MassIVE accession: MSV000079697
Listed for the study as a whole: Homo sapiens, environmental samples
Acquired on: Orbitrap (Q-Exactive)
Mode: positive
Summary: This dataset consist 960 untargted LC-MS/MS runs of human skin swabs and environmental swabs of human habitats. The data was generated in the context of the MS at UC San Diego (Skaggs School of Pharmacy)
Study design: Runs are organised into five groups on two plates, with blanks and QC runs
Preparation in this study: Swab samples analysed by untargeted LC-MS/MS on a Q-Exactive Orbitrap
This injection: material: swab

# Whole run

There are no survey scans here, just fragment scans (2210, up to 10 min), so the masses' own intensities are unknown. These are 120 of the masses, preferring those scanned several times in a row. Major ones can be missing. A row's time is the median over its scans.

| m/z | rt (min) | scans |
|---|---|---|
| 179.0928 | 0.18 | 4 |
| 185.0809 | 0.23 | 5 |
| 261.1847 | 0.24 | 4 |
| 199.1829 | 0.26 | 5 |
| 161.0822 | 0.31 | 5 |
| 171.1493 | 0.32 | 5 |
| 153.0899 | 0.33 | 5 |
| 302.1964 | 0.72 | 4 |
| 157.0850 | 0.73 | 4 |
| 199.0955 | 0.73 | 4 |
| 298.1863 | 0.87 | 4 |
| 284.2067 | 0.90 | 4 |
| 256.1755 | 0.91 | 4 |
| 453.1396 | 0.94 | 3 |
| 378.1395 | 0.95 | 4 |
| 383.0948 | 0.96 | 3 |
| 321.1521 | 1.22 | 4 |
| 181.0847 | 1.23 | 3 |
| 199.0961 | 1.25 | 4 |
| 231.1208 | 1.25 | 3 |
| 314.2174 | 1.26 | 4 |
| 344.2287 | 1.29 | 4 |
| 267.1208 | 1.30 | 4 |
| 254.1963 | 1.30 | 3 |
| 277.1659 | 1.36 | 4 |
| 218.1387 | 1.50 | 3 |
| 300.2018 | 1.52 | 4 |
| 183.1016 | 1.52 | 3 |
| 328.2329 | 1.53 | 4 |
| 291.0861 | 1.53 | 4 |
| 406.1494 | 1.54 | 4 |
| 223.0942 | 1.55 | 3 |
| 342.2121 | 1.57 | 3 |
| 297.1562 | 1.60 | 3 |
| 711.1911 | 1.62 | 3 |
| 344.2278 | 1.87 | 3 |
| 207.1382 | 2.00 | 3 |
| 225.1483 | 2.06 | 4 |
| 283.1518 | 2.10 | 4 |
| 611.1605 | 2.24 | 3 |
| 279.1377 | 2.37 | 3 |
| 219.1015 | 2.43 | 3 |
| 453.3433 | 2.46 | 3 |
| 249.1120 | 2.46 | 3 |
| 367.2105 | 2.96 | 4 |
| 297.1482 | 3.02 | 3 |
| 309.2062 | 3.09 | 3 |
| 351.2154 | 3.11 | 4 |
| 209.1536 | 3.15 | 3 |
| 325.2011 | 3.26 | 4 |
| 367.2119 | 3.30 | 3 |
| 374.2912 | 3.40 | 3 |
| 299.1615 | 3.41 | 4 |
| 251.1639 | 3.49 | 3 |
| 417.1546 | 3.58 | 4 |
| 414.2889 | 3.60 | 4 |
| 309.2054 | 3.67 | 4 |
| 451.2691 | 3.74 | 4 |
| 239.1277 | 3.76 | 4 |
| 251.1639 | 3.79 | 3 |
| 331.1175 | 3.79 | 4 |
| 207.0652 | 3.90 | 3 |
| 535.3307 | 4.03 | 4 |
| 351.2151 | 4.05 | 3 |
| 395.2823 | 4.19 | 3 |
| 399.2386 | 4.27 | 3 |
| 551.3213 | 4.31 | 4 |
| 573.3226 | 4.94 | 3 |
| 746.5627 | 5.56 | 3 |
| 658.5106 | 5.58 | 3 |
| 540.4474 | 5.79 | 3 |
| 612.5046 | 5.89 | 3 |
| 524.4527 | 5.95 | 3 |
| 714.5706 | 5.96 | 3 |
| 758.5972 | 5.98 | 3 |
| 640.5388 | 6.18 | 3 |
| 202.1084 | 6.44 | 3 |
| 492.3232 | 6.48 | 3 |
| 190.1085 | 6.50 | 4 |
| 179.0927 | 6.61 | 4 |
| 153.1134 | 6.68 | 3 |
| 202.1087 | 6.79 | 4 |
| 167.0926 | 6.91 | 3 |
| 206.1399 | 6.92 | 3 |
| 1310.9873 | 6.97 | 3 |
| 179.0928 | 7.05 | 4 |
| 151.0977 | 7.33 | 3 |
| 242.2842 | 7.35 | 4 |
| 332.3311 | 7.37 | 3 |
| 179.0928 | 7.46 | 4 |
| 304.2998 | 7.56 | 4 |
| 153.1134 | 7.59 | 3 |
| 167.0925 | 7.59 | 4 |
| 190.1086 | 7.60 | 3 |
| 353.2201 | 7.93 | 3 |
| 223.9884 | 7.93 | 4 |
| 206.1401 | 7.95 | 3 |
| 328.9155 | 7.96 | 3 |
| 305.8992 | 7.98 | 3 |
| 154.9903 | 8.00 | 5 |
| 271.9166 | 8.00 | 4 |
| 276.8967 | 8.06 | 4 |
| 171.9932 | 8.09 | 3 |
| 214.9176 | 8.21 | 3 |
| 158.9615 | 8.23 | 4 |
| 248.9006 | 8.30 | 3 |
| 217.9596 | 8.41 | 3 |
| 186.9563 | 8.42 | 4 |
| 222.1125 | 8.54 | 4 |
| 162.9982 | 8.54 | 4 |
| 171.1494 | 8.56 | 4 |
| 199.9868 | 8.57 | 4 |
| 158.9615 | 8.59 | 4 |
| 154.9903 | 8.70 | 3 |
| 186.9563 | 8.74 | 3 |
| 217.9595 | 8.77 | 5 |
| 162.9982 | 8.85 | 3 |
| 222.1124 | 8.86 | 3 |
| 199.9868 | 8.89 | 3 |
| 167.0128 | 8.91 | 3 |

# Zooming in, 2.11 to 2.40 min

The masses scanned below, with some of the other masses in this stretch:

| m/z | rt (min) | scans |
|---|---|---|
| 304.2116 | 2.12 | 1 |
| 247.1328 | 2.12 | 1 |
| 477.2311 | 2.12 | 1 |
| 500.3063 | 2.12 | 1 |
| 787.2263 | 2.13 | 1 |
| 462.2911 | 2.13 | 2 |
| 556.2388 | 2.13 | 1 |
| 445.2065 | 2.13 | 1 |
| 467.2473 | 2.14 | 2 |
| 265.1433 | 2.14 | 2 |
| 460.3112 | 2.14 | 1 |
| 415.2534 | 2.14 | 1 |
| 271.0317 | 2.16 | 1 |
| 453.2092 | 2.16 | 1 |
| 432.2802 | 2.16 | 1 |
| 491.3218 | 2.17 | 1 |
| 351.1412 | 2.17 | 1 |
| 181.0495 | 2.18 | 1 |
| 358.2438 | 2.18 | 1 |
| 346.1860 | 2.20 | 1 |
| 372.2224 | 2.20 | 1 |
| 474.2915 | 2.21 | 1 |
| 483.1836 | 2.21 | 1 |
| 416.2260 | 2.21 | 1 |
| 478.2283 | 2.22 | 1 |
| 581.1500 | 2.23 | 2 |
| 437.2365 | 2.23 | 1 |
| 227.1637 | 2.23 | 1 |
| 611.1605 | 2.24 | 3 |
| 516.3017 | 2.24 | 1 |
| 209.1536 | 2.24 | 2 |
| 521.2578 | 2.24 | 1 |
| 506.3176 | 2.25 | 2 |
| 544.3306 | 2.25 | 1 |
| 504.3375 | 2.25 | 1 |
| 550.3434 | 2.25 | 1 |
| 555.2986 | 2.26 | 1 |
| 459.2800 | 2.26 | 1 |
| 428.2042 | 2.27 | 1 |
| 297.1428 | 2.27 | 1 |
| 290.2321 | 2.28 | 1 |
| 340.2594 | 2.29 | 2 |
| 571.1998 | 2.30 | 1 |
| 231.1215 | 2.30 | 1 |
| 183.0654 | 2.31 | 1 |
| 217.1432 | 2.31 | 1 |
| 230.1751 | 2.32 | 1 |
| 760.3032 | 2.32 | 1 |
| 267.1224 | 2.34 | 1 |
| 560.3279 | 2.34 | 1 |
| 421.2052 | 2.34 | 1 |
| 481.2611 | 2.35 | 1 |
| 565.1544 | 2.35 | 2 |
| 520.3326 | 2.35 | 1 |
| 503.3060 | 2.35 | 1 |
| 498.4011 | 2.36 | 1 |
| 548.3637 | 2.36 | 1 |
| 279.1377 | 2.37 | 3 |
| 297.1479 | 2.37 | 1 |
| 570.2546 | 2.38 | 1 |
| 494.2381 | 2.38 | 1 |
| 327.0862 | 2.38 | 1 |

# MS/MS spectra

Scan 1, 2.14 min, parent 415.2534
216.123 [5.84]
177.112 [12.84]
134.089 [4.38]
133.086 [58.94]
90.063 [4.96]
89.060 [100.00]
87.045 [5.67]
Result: Tentative: Nonaethylene glycol (C18H38O10, [M+H]+), OCCOCCOCCOCCOCCOCCOCCOCCOCCO, or a close isomer. (Organic oxygen compounds / Organooxygen compounds).
Peak assignments: 87.045: C4H7O2+; 89.060: C4H9O2+; 133.086: C6H13O3+; 177.112: C8H17O4+

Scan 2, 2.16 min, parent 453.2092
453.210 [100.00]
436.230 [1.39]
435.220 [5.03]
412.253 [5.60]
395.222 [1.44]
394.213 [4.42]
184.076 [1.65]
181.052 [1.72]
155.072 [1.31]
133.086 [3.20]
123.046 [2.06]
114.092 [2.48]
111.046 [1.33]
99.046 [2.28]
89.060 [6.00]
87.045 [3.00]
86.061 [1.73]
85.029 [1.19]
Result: Comes out with scan 1, and the two masses fit one molecule, C18H38O10, as [M+H]+ there and [M+K]+ here. From this scan alone: Fragments with one fitting formula: 133.086 C6H13O3+, 114.092 C6H12NO+, 89.060 C4H9O2+, 87.045 C4H7O2+. Often a marker: 133.086 (polyethylene glycol unit), 89.060 (polyethylene glycol unit); isomers are possible. No confident formula. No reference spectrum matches.

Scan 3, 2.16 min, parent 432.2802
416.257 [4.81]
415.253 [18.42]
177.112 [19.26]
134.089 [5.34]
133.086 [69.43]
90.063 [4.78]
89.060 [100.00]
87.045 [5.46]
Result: Elutes with scan 1, and together they fit one molecule, C18H38O10, as [M+H]+ there and [M+NH4]+ here. [M+NH4]+ of C18H38O10, probably Nonaethylene glycol, OCCOCCOCCOCCOCCOCCOCCOCCOCCO. (p = 0.88). Likely class: Organooxygen compounds.
Candidates for C18H38O10 [M+NH4]+, with the chance of each: Nonaethylene glycol, OCCOCCOCCOCCOCCOCCOCCOCCOCCO (88%); something else (12%)
Peak assignments: 87.045: C4H7O2+; 89.060: C4H9O2+; 133.086: C6H13O3+; 177.112: C8H17O4+; 415.253: C18H39O10+ (loss of NH3)

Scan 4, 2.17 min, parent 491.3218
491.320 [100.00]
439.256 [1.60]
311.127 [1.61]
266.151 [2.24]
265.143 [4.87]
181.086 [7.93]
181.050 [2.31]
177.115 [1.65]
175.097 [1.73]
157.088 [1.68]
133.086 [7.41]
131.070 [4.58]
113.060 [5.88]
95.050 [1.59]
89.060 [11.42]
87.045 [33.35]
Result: Fragments with one fitting formula: 133.086 C6H13O3+, 131.070 C6H11O3+, 113.060 C6H9O2+, 89.060 C4H9O2+, 87.045 C4H7O2+. Often a marker: 133.086 (polyethylene glycol unit), 89.060 (polyethylene glycol unit); isomers are possible. No confident formula. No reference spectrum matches.

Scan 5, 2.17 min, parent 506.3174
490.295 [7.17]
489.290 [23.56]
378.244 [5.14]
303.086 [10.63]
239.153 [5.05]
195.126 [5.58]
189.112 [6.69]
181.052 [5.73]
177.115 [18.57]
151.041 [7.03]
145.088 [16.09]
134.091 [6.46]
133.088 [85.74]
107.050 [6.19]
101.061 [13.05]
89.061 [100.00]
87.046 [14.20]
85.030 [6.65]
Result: Ion formula C21H48NO12+; adduct and structure open. (p = 1.00).
Peak assignments: 107.050: C7H7O+; 177.115: C11H15NO+•; 189.112: C9H17O4+; 489.290: C21H45O12+ (loss of NH3)

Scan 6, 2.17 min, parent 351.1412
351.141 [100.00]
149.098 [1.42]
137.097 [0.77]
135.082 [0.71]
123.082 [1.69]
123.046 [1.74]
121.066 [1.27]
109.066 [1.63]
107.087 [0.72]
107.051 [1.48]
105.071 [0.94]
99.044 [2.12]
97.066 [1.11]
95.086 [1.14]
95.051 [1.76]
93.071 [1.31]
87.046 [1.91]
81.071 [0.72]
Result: Best ion formula, uncertain: C16H24NaO7+. A better scan would help confirm this.

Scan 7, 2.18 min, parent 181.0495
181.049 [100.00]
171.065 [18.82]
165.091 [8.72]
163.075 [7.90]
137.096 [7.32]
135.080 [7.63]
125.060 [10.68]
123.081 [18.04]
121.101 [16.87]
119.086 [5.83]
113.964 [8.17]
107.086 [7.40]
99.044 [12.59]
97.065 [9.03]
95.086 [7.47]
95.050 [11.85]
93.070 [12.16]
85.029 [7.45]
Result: Ion formula C9H9O4+; adduct and structure open.

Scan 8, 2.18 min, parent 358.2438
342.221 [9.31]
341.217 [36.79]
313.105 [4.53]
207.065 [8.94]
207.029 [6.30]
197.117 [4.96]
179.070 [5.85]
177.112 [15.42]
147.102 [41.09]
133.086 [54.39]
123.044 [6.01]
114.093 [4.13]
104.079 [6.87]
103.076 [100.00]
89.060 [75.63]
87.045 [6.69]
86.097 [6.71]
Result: [M+NH4]+ of C15H32O8, probably COCCOCCOCCOCCOCCOCCOCCO. (p = 0.75). Likely class: Organooxygen compounds.
Candidates for C15H32O8 [M+NH4]+, with the chance of each: COCCOCCOCCOCCOCCOCCOCCO (75%); something else (25%)
Peak assignments: 87.045: C4H7O2+; 89.060: C4H9O2+; 103.076: C5H11O2+; 123.044: C7H7O2+; 133.086: C6H13O3+; 147.102: C7H15O3+; 177.112: C8H17O4+; 179.070: C10H11O3+; 341.217: C15H33O8+ (loss of NH3)

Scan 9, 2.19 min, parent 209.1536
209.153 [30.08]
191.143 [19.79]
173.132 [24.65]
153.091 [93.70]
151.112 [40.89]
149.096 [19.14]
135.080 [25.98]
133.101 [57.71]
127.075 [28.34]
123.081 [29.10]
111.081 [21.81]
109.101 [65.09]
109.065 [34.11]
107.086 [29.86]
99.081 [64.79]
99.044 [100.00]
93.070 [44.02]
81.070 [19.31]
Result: Ion formula C13H21O2+; adduct and structure open. (p = 1.00).
Peak assignments: 81.070: C6H9+ (loss of C7H12O2); 93.070: C7H9+ (loss of C6H12O2); 99.044: C5H7O2+ (loss of C8H14); 99.081: C6H11O+ (loss of C7H10O); 107.086: C8H11+ (loss of C5H10O2); 109.065: C7H9O+ (loss of C6H12O); 109.101: C8H13+ (loss of C5H8O2); 111.081: C7H11O+ (loss of C6H10O); 123.081: C8H11O+ (loss of C5H10O); 127.075: C7H11O2+ (loss of C6H10); 133.101: C10H13+ (loss of C3H8O2); 135.080: C9H11O+ (loss of C4H10O); 149.096: C10H13O+ (loss of C3H8O); 151.112: C10H15O+ (loss of C3H6O); 153.091: C9H13O2+ (loss of C4H8); 173.132: C13H17+ (loss of 2 H2O); 191.143: C13H19O+ (loss of H2O); 209.153: C13H21O2+ (precursor)

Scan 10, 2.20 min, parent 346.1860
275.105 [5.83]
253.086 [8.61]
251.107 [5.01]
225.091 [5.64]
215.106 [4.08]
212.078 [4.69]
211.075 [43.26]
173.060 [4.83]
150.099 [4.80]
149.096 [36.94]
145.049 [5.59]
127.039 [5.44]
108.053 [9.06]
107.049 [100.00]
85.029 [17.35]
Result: Likely formula C16H24O7 ([M+NH4]+, ion C16H28NO7+). (p = 0.99).
Candidates for C16H24O7 [M+NH4]+, with the chance of each: Rhododendrin, CC(CCc1ccc(O)cc1)OC1OC(CO)C(O)C(O)C1O (46%); CC(O)CCc1ccc(OC2OC(CO)C(O)C(O)C2O)cc1 (17%); something else (37%)
Peak assignments: 85.029: C4H5O2+; 107.049: C7H7O+; 127.039: C6H7O3+; 145.049: C6H9O4+; 149.096: C10H13O+ (loss of C6H15NO6); 173.060: C11H9O2+; 215.106: C14H15O2+

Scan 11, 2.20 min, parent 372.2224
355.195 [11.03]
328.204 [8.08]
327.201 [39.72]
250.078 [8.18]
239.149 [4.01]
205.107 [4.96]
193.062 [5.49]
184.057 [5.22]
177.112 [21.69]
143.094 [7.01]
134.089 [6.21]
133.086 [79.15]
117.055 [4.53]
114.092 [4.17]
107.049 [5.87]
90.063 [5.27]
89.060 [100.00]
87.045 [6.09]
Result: Likely formula C15H30O9 ([M+NH4]+, ion C15H34NO9+). (p = 0.94). Likely class: Carboxylic acids and derivatives.
Candidates for C15H30O9 [M+NH4]+, with the chance of each: O=C(O)CCOCCOCCOCCOCCOCCOCCO (43%); COC(=O)COCCOCCOCCOCCOCCOCCO (9%); something else (48%)
Peak assignments: 87.045: C4H7O2+; 89.060: C4H9O2+; 107.049: C7H7O+; 117.055: C5H9O3+; 133.086: C6H13O3+; 177.112: C8H17O4+ (loss of C7H17NO5); 239.149: C10H23O6+ (loss of C5H11NO3); 327.201: C14H31O8+ (loss of CH3NO); 355.195: C15H31O9+ (loss of NH3)

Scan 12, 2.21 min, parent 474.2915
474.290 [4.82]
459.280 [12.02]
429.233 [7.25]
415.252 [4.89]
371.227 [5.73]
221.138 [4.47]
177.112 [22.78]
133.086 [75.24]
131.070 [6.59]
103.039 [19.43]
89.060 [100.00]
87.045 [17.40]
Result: Likely formula C20H40O11 ([M+NH4]+, ion C20H44NO11+). (p = 0.95).
Candidates for C20H40O11 [M+NH4]+, with the chance of each: CCOC(=O)COCCOCCOCCOCCOCCOCCOCCOCCO (in silico) (19%); something else (81%)
Peak assignments: 87.045: C4H7O2+; 89.060: C4H9O2+; 103.039: C4H7O3+; 131.070: C6H11O3+; 133.086: C6H13O3+; 177.112: C8H17O4+; 221.138: C10H21O5+; 371.227: C16H35O9+ (loss of C4H9NO2); 415.252: C18H39O10+ (loss of C2H5NO); 429.233: C18H37O11+ (loss of C2H7N); 474.290: C20H44NO11+ (precursor)

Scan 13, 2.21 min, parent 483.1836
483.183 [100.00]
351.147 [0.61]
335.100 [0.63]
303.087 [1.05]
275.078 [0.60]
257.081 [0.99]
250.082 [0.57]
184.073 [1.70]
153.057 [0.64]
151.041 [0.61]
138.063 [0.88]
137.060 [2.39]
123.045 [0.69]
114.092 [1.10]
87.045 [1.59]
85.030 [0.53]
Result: Fragments with one fitting formula: 114.092 C6H12NO+, 87.045 C4H7O2+. No confident formula. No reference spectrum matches.

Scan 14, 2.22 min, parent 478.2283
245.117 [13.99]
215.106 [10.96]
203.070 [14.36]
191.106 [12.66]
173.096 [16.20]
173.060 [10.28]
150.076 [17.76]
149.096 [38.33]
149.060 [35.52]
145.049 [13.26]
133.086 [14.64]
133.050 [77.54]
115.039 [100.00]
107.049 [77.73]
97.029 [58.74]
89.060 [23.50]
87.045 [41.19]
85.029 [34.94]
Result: [M+NH4]+ of C21H32O11; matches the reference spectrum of CC(CCc1ccc(O)cc1)OC1OC(COC2OCC(O)(CO)C2O)C(O)C(O)C1O. A positional isomer or stereoisomer could give the same spectrum. Belongs to Lipids and lipid-like molecules > Fatty Acyls.
Peak assignments: 85.029: C4H5O2+; 87.045: C4H7O2+; 97.029: C5H5O2+; 107.049: C7H7O+; 115.039: C5H7O3+; 133.050: C5H9O4+; 145.049: C6H9O4+; 149.060: C9H9O2+; 149.096: C10H13O+; 150.076: C5H12NO4+; 173.060: C11H9O2+; 173.096: C12H13O+; 191.106: C12H15O2+; 203.070: C12H11O3+; 215.106: C14H15O2+; 245.117: C15H17O3+

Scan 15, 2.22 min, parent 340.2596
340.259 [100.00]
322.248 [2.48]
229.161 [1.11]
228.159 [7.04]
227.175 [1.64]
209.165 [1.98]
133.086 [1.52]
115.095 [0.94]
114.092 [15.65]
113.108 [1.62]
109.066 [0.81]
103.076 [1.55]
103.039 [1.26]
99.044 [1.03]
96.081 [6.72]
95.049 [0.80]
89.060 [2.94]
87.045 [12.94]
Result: Likely formula C18H33N3O3 ([M+H]+, ion C18H34N3O3+). (p = 0.81).
Candidates, with the chance of each: O=C1CCCCCNC(=O)CCCCCNC(=O)CCCCCN1 as [M+H]+ (37%); 6-[6-(6-aminohexanoylamino)hexanoylamino]hexanoic acid, NCCCCCC(=O)NCCCCCC(=O)NCCCCCC(=O)O as [M+H-H2O]+ (8%); something else (55%)
Peak assignments: 87.045: C4H7O2+; 95.049: C6H7O+; 96.081: C6H10N+; 99.044: C5H7O2+; 103.039: C4H7O3+; 103.076: C5H11O2+; 113.108: C6H13N2+; 114.092: C6H12NO+; 209.165: C12H21N2O+ (loss of C6H13NO2); 227.175: C12H23N2O2+ (loss of C6H11NO); 228.159: C12H22NO3+ (loss of C6H12N2); 322.248: C18H32N3O2+ (loss of H2O); 340.259: C18H34N3O3+ (precursor)

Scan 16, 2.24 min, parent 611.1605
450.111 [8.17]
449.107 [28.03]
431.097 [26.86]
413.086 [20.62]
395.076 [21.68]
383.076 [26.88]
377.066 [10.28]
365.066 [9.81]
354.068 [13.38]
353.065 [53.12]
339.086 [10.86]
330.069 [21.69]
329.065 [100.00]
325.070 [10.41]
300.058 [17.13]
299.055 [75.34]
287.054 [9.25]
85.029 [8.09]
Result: Ion formula C27H31O16+; adduct and structure open. (p = 1.00). Likely class: Flavonoids.
Peak assignments: 85.029: C4H5O2+; 287.054: C15H11O6+; 299.055: C16H11O6+; 325.070: C18H13O6+; 329.065: C17H13O7+; 339.086: C19H15O6+; 353.065: C19H13O7+; 383.076: C20H15O8+; 413.086: C21H17O9+ (loss of C6H14O7); 431.097: C21H19O10+ (loss of C6H12O6); 449.107: C21H21O11+ (loss of C6H10O5)

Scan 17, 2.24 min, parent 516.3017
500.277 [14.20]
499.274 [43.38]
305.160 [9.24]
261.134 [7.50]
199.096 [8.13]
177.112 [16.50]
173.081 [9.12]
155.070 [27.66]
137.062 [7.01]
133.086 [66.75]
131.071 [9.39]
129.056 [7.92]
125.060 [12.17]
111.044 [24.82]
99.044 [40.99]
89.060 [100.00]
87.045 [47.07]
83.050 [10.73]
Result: Best ion formula, uncertain: C22H46NO12+. (p = 0.69).
Candidates for C22H42O12 [M+NH4]+, with the chance of each: OCCOCCOCCOCCOC1COC2C(OCCOCCOCCOCCO)COC12 (28%); O=C(CCCCC(=O)OCCOCCOCCOCCO)OCCOCCOCCOCCO (6%); OCCOCCOCCOCCOCCOC1COC2C(OCCOCCOCCO)COC12 (in silico) (3%); something else (63%)
Peak assignments: 83.050: C5H7O+; 87.045: C4H7O2+; 89.060: C4H9O2+; 99.044: C5H7O2+; 111.044: C6H7O2+; 125.060: C7H9O2+; 131.071: C6H11O3+; 133.086: C6H13O3+; 155.070: C8H11O3+; 173.081: C8H13O4+; 177.112: C8H17O4+; 199.096: C10H15O4+; 261.134: C12H21O6+; 499.274: C22H43O12+ (loss of NH3)

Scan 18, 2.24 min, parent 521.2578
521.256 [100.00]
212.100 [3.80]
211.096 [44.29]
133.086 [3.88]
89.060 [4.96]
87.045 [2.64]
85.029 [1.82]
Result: Best ion formula, uncertain: C22H42NaO12+. This ion alone may not settle the call. (p = 0.67).
Peak assignments: 85.029: C4H5O2+; 87.045: C4H7O2+; 89.060: C4H9O2+; 133.086: C6H13O3+; 211.096: C11H15O4+; 521.256: C22H42NaO12+ (precursor)

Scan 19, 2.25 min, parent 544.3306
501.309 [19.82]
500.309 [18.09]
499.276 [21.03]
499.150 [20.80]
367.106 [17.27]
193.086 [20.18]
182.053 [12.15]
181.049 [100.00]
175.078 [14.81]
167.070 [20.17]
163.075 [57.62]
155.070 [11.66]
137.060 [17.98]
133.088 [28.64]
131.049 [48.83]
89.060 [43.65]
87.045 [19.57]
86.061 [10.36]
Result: Best ion formula, uncertain: C24H50NO12+. A better scan would help confirm this. (p = 0.71).
Peak assignments: 89.060: C4H9O2+; 131.049: C9H7O+; 137.060: C8H9O2+; 155.070: C8H11O3+; 163.075: C10H11O2+; 167.070: C9H11O3+; 181.049: C9H9O4+; 193.086: C11H13O3+; 499.276: C22H43O12+ (loss of C2H7N); 500.309: C22H46NO11+ (loss of C2H4O)

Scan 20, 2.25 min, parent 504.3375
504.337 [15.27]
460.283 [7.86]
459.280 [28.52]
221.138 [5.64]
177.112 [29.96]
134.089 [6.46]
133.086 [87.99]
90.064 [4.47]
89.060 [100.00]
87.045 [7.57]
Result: Tentatively CCOCCOCCOCCOCCOCCOCCOCCOCCOCCOCCO (C22H46O11, [M+NH4]+). (p = 0.64). Likely class: Organooxygen compounds.
Candidates for C22H46O11 [M+NH4]+, with the chance of each: CCOCCOCCOCCOCCOCCOCCOCCOCCOCCOCCO (64%); OCCOCCOCCOCCOCCCCOCCOCCOCCOCCOCCO (3%); something else (33%)
Peak assignments: 87.045: C4H7O2+; 89.060: C4H9O2+; 133.086: C6H13O3+; 177.112: C8H17O4+; 221.138: C10H21O5+; 459.280: C20H43O11+ (loss of C2H7N); 504.337: C22H50NO11+ (precursor)

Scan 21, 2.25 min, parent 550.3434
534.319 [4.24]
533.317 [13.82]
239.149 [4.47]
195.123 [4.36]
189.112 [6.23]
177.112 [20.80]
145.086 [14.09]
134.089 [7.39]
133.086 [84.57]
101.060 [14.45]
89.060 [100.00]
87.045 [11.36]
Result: [M+NH4]+ of C23H48O13; a weak lead is OCCOCCOCCOCC(COCCOCCO)(COCCOCCO)COCCOCCO or something close to it. (p = 0.51).
Peak assignments: 87.045: C4H7O2+; 89.060: C4H9O2+; 101.060: C5H9O2+; 133.086: C6H13O3+; 145.086: C7H13O3+; 177.112: C8H17O4+; 189.112: C9H17O4+; 195.123: C8H19O5+; 239.149: C10H23O6+; 533.317: C23H49O13+ (loss of NH3)

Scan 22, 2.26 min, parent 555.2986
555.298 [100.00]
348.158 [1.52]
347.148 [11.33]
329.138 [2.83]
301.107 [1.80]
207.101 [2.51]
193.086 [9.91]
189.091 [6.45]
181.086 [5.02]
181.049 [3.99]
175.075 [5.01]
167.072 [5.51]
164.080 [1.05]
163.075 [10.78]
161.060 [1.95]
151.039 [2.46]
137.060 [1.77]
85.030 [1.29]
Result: Comes out with scan 21, and together they fit one molecule, C23H48O13, as [M+NH4]+ there and [M+Na]+ here. That would make the ion C23H48NaO13+.
Peak assignments: 137.060: C8H9O2+; 151.039: C8H7O3+; 161.060: C10H9O2+; 163.075: C10H11O2+; 175.075: C11H11O2+; 181.049: C9H9O4+; 181.086: C10H13O3+; 189.091: C12H13O2+; 193.086: C11H13O3+; 207.101: C12H15O3+; 555.298: C23H48NaO13+ (precursor)

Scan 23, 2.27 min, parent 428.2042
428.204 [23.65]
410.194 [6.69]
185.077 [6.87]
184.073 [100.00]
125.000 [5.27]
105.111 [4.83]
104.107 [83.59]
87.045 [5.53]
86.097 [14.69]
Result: Probably LPC 9:1;O2, C17H34NO9P, as [M+H]+. (p = 0.77).
Peak assignments: 86.097: C5H12N+; 87.045: C4H7O2+; 104.107: C5H14NO+; 125.000: C2H6O4P+; 184.073: C5H15NO4P+; 410.194: C17H33NO8P+ (loss of H2O); 428.204: C17H35NO9P+ (precursor)

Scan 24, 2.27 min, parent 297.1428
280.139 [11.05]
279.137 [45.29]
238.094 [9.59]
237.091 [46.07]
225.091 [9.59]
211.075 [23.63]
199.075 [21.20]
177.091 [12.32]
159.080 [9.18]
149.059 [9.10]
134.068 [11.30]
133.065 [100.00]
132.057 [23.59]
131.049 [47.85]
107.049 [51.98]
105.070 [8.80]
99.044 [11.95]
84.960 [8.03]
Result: Fragments with one fitting formula: 107.049 C7H7O+, 105.070 C8H9+, 99.044 C5H7O2+. No confident formula. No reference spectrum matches.

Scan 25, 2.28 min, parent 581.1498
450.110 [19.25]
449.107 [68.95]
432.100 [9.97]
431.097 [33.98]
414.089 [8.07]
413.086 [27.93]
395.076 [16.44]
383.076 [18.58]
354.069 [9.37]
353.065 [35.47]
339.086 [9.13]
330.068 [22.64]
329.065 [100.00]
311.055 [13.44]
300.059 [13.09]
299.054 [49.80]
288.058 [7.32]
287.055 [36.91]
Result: Ion formula C26H29O15+; adduct and structure open. (p = 1.00). Likely class: Flavonoids.
Peak assignments: 287.055: C15H11O6+; 299.054: C16H11O6+; 311.055: C17H11O6+; 329.065: C17H13O7+; 339.086: C19H15O6+; 353.065: C19H13O7+; 383.076: C20H15O8+ (loss of C6H14O7); 413.086: C21H17O9+ (loss of C5H12O6); 431.097: C21H19O10+ (loss of C5H10O5); 449.107: C21H21O11+ (loss of C5H8O4)

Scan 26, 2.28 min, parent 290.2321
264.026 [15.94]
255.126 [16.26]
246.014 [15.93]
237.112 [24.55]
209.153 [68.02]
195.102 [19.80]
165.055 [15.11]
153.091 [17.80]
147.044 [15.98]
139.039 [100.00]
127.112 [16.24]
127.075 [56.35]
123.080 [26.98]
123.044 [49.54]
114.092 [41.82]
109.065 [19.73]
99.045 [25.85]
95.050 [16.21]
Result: Likely formula C15H31NO4 ([M+H]+, ion C15H32NO4+). A better scan would help confirm this. (p = 0.72).
Peak assignments: 95.050: C6H7O+; 99.045: C5H7O2+; 109.065: C7H9O+; 114.092: C6H12NO+ (loss of C9H20O3); 123.044: C7H7O2+; 123.080: C8H11O+; 127.075: C7H11O2+; 127.112: C8H15O+ (loss of C7H17NO3); 153.091: C9H13O2+; 209.153: C13H21O2+

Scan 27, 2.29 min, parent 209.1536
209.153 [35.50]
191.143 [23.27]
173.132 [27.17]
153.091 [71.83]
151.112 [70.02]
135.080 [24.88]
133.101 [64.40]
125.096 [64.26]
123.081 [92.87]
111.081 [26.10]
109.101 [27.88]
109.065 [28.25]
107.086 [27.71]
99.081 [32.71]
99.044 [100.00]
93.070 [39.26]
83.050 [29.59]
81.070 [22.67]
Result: Ion formula C13H21O2+; adduct and structure open. (p = 1.00).
Peak assignments: 81.070: C6H9+ (loss of C7H12O2); 83.050: C5H7O+ (loss of C8H14O); 93.070: C7H9+ (loss of C6H12O2); 99.044: C5H7O2+ (loss of C8H14); 99.081: C6H11O+ (loss of C7H10O); 107.086: C8H11+ (loss of C5H10O2); 109.065: C7H9O+ (loss of C6H12O); 109.101: C8H13+ (loss of C5H8O2); 111.081: C7H11O+ (loss of C6H10O); 123.081: C8H11O+ (loss of C5H10O); 125.096: C8H13O+ (loss of C5H8O); 133.101: C10H13+ (loss of C3H8O2); 135.080: C9H11O+ (loss of C4H10O); 151.112: C10H15O+ (loss of C3H6O); 153.091: C9H13O2+ (loss of C4H8); 173.132: C13H17+ (loss of 2 H2O); 191.143: C13H19O+ (loss of H2O); 209.153: C13H21O2+ (precursor)

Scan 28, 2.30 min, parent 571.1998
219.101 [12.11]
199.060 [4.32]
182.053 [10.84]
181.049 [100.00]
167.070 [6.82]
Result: Likely formula C26H34O14 ([M+H]+, ion C26H35O14+). (p = 0.88).
Peak assignments: 167.070: C9H11O3+; 181.049: C9H9O4+; 199.060: C9H11O5+; 219.101: C13H15O3+

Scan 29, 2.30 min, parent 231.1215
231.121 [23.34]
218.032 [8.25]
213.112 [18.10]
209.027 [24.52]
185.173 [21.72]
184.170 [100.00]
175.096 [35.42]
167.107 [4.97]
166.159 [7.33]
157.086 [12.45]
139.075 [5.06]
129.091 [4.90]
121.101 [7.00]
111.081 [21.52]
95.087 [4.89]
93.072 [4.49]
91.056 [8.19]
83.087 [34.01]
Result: Ion formula C11H19O5+; adduct and structure open. A better scan would help confirm this. Much of the strong signal is not assigned to this ion.

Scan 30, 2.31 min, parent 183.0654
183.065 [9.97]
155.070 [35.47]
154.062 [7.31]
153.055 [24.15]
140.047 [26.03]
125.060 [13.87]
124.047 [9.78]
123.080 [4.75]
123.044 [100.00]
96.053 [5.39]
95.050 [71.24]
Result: Likely formula C9H10O4 ([M+H]+, ion C9H11O4+). (p = 0.98).
Candidates for C9H10O4 [M+H]+, with the chance of each: Syringaldehyde, COc1cc(C=O)cc(OC)c1O (29%); 5-hydroxy-2,4-dimethoxybenzaldehyde, COc1cc(OC)c(C=O)cc1O (3%); 4-hydroxy-2,5-dimethoxybenzaldehyde, COc1cc(C=O)c(OC)cc1O (3%); something else (65%)
Peak assignments: 95.050: C6H7O+ (loss of C3H4O3); 123.044: C7H7O2+ (loss of C2H4O2); 125.060: C7H9O2+ (loss of C2H2O2); 140.047: C7H8O3+•; 153.055: C8H9O3+ (loss of CH2O); 155.070: C8H11O3+ (loss of CO); 183.065: C9H11O4+ (precursor)

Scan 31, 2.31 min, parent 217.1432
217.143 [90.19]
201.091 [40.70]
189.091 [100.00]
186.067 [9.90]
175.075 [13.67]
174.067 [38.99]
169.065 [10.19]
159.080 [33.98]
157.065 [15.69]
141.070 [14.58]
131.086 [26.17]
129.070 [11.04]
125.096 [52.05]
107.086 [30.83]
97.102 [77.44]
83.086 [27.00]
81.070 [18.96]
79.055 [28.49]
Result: Likely formula C11H20O4 ([M+H]+, ion C11H21O4+). (p = 0.81).
Peak assignments: 79.055: C6H7+; 81.070: C6H9+ (loss of C5H12O4); 83.086: C6H11+ (loss of C5H10O4); 97.102: C7H13+ (loss of C4H8O4); 107.086: C8H11+; 125.096: C8H13O+ (loss of C3H8O3); 129.070: C10H9+; 131.086: C10H11+; 217.143: C11H21O4+ (precursor)

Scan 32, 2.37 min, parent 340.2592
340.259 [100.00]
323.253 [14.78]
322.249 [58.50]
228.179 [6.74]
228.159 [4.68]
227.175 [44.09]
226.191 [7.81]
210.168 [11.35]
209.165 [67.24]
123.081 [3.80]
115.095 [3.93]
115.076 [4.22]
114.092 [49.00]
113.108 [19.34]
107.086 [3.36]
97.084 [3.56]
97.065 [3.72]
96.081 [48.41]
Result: Tentatively O=C1CCCCCNC(=O)CCCCCNC(=O)CCCCCN1 (C18H33N3O3, [M+H]+). (p = 0.70).
Candidates for C18H33N3O3 [M+H]+, with the chance of each: O=C1CCCCCNC(=O)CCCCCNC(=O)CCCCCN1 (70%); something else (30%)
Peak assignments: 96.081: C6H10N+; 97.065: C6H9O+; 107.086: C8H11+; 113.108: C6H13N2+; 114.092: C6H12NO+; 115.076: C6H11O2+; 123.081: C8H11O+; 209.165: C12H21N2O+ (loss of C6H13NO2); 226.191: C12H24N3O+ (loss of C6H10O2); 227.175: C12H23N2O2+ (loss of C6H11NO); 228.159: C12H22NO3+ (loss of C6H12N2); 322.249: C18H32N3O2+ (loss of H2O); 340.259: C18H34N3O3+ (precursor)

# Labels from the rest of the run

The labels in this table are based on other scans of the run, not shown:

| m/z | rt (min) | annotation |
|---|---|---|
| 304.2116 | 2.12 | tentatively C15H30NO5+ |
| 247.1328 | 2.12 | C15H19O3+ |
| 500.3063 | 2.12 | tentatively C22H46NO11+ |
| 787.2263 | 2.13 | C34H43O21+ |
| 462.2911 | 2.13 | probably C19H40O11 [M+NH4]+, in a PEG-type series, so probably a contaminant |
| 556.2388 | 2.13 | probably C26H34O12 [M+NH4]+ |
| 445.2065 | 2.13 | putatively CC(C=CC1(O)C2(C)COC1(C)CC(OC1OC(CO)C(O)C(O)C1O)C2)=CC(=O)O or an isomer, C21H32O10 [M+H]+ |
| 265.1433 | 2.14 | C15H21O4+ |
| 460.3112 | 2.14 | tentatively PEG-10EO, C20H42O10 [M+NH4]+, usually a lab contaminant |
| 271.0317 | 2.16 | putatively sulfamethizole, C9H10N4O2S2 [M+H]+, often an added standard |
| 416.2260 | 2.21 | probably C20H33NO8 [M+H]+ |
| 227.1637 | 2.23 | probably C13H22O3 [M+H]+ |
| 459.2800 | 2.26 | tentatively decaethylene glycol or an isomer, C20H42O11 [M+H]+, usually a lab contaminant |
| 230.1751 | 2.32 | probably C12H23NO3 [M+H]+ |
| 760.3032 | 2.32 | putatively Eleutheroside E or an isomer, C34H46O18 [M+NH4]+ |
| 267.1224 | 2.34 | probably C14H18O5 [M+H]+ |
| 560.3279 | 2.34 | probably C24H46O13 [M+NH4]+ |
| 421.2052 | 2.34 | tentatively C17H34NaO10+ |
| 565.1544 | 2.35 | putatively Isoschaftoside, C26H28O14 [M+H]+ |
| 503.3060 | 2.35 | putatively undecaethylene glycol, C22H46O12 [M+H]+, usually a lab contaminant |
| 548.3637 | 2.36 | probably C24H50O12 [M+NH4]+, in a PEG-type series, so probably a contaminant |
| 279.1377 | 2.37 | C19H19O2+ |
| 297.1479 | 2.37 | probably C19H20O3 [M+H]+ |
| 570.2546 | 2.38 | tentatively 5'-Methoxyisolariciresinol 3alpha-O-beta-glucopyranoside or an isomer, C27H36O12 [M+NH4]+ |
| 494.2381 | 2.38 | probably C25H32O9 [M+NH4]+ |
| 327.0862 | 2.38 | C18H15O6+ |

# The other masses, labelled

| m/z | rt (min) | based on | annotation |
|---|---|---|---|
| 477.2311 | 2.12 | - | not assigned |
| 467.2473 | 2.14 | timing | probably [M+Na]+ of the molecule that gives 462.2911 (C19H40O11), in a PEG-type series, so probably a contaminant |
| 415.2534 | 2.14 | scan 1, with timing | probably [M+H]+ of the molecule that gives 432.2802 (likely Nonaethylene glycol), usually a lab contaminant |
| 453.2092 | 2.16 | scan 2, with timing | probably [M+K]+ of the molecule that gives 432.2802 (likely Nonaethylene glycol), usually a lab contaminant |
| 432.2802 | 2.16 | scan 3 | likely Nonaethylene glycol, C18H38O10 [M+NH4]+, usually a lab contaminant |
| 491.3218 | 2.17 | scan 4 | not assigned |
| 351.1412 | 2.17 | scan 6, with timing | probably [M+Na]+ of the molecule that gives 346.1860 (C16H24O7) |
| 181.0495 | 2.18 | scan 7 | probably C9H9O4+ |
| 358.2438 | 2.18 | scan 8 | likely COCCOCCOCCOCCOCCOCCOCCO, C15H32O8 [M+NH4]+, usually a lab contaminant |
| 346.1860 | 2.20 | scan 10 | probably C16H24O7 [M+NH4]+ |
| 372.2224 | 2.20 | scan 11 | probably C15H30O9 [M+NH4]+ |
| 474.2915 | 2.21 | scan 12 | probably C20H40O11 [M+NH4]+ |
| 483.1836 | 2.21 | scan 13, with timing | probably [M+Na]+ of the molecule that gives 478.2283 (C21H32O11) |
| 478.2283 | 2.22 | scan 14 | putatively CC(CCc1ccc(O)cc1)OC1OC(COC2OCC(O)(CO)C2O)C(O)C(O)C1O or an isomer, C21H32O11 [M+NH4]+ |
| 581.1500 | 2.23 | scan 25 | C26H29O15+ |
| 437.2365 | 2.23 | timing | probably [M+Na]+ of the molecule that gives 432.2802 (likely Nonaethylene glycol), usually a lab contaminant |
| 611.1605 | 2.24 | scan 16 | C27H31O16+ |
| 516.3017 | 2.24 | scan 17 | tentatively C22H46NO12+ |
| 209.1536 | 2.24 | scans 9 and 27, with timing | probably [M+H-H2O]+ of the molecule that gives 227.1637 (C13H22O3) |
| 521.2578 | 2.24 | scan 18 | tentatively C22H42NaO12+ |
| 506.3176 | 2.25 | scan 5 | C21H48NO12+, in a PEG-type series, so probably a contaminant |
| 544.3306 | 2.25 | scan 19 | tentatively C24H50NO12+ |
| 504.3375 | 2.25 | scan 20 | tentatively CCOCCOCCOCCOCCOCCOCCOCCOCCOCCOCCO, C22H46O11 [M+NH4]+, usually a lab contaminant |
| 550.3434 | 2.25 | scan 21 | tentatively OCCOCCOCCOCC(COCCOCCO)(COCCOCCO)COCCOCCO or an isomer, C23H48O13 [M+NH4]+, usually a lab contaminant |
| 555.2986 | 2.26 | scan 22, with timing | probably [M+Na]+ of the molecule that gives 550.3434 (tentatively OCCOCCOCCOCC(COCCOCCO)(COCCOCCO)COCCOCCO or an isomer), usually a lab contaminant |
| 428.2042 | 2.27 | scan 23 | likely LPC 9:1;O2, C17H34NO9P [M+H]+ |
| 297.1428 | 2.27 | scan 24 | not assigned |
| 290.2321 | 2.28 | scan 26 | probably C15H31NO4 [M+H]+ |
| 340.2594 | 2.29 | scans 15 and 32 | tentatively O=C1CCCCCNC(=O)CCCCCNC(=O)CCCCCN1, C18H33N3O3 [M+H]+, usually a lab contaminant |
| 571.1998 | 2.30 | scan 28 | probably C26H34O14 [M+H]+ |
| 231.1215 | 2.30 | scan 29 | probably C11H19O5+ (the spectrum may be mixed) |
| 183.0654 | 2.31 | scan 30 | probably C9H10O4 [M+H]+ |
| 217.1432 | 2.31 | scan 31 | probably C11H20O4 [M+H]+ |
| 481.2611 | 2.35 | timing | probably [M+Na]+ of the molecule that gives 459.2800 (tentatively decaethylene glycol or an isomer), usually a lab contaminant |
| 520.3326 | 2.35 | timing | probably [M+NH4]+ of the molecule that gives 503.3060 (putatively undecaethylene glycol), usually a lab contaminant |
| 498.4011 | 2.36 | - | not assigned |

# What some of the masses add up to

- At 2.13 min, 2 masses probably come from one molecule, C19H40O11, in a PEG-type series, so probably a contaminant: 462.2911 [M+NH4]+ and 467.2473 [M+Na]+.
- At 2.16 min, 4 masses probably come from one molecule, likely Nonaethylene glycol (C18H38O10), usually a lab contaminant: 432.2802 [M+NH4]+, 415.2534 [M+H]+, 437.2365 [M+Na]+ and 453.2092 [M+K]+.
- At 2.20 min, 2 masses probably come from one molecule, C16H24O7: 346.1860 [M+NH4]+ and 351.1412 [M+Na]+.
- At 2.22 min, 2 masses probably come from one molecule, putatively CC(CCc1ccc(O)cc1)OC1OC(COC2OCC(O)(CO)C2O)C(O)C(O)C1O or an isomer (C21H32O11): 478.2283 [M+NH4]+ and 483.1836 [M+Na]+.
- At 2.23 min, 2 masses probably come from one molecule, C13H22O3: 227.1637 [M+H]+ and 209.1536 [M+H-H2O]+.
- At 2.25 min, 2 masses probably come from one molecule, tentatively OCCOCCOCCOCC(COCCOCCO)(COCCOCCO)COCCOCCO or an isomer (C23H48O13), usually a lab contaminant: 550.3434 [M+NH4]+ and 555.2986 [M+Na]+.
- At 2.26 min, 2 masses probably come from one molecule, tentatively decaethylene glycol or an isomer (C20H42O11), usually a lab contaminant: 459.2800 [M+H]+ and 481.2611 [M+Na]+.
- At 2.35 min, 2 masses probably come from one molecule, putatively undecaethylene glycol (C22H46O12), usually a lab contaminant: 503.3060 [M+H]+ and 520.3326 [M+NH4]+.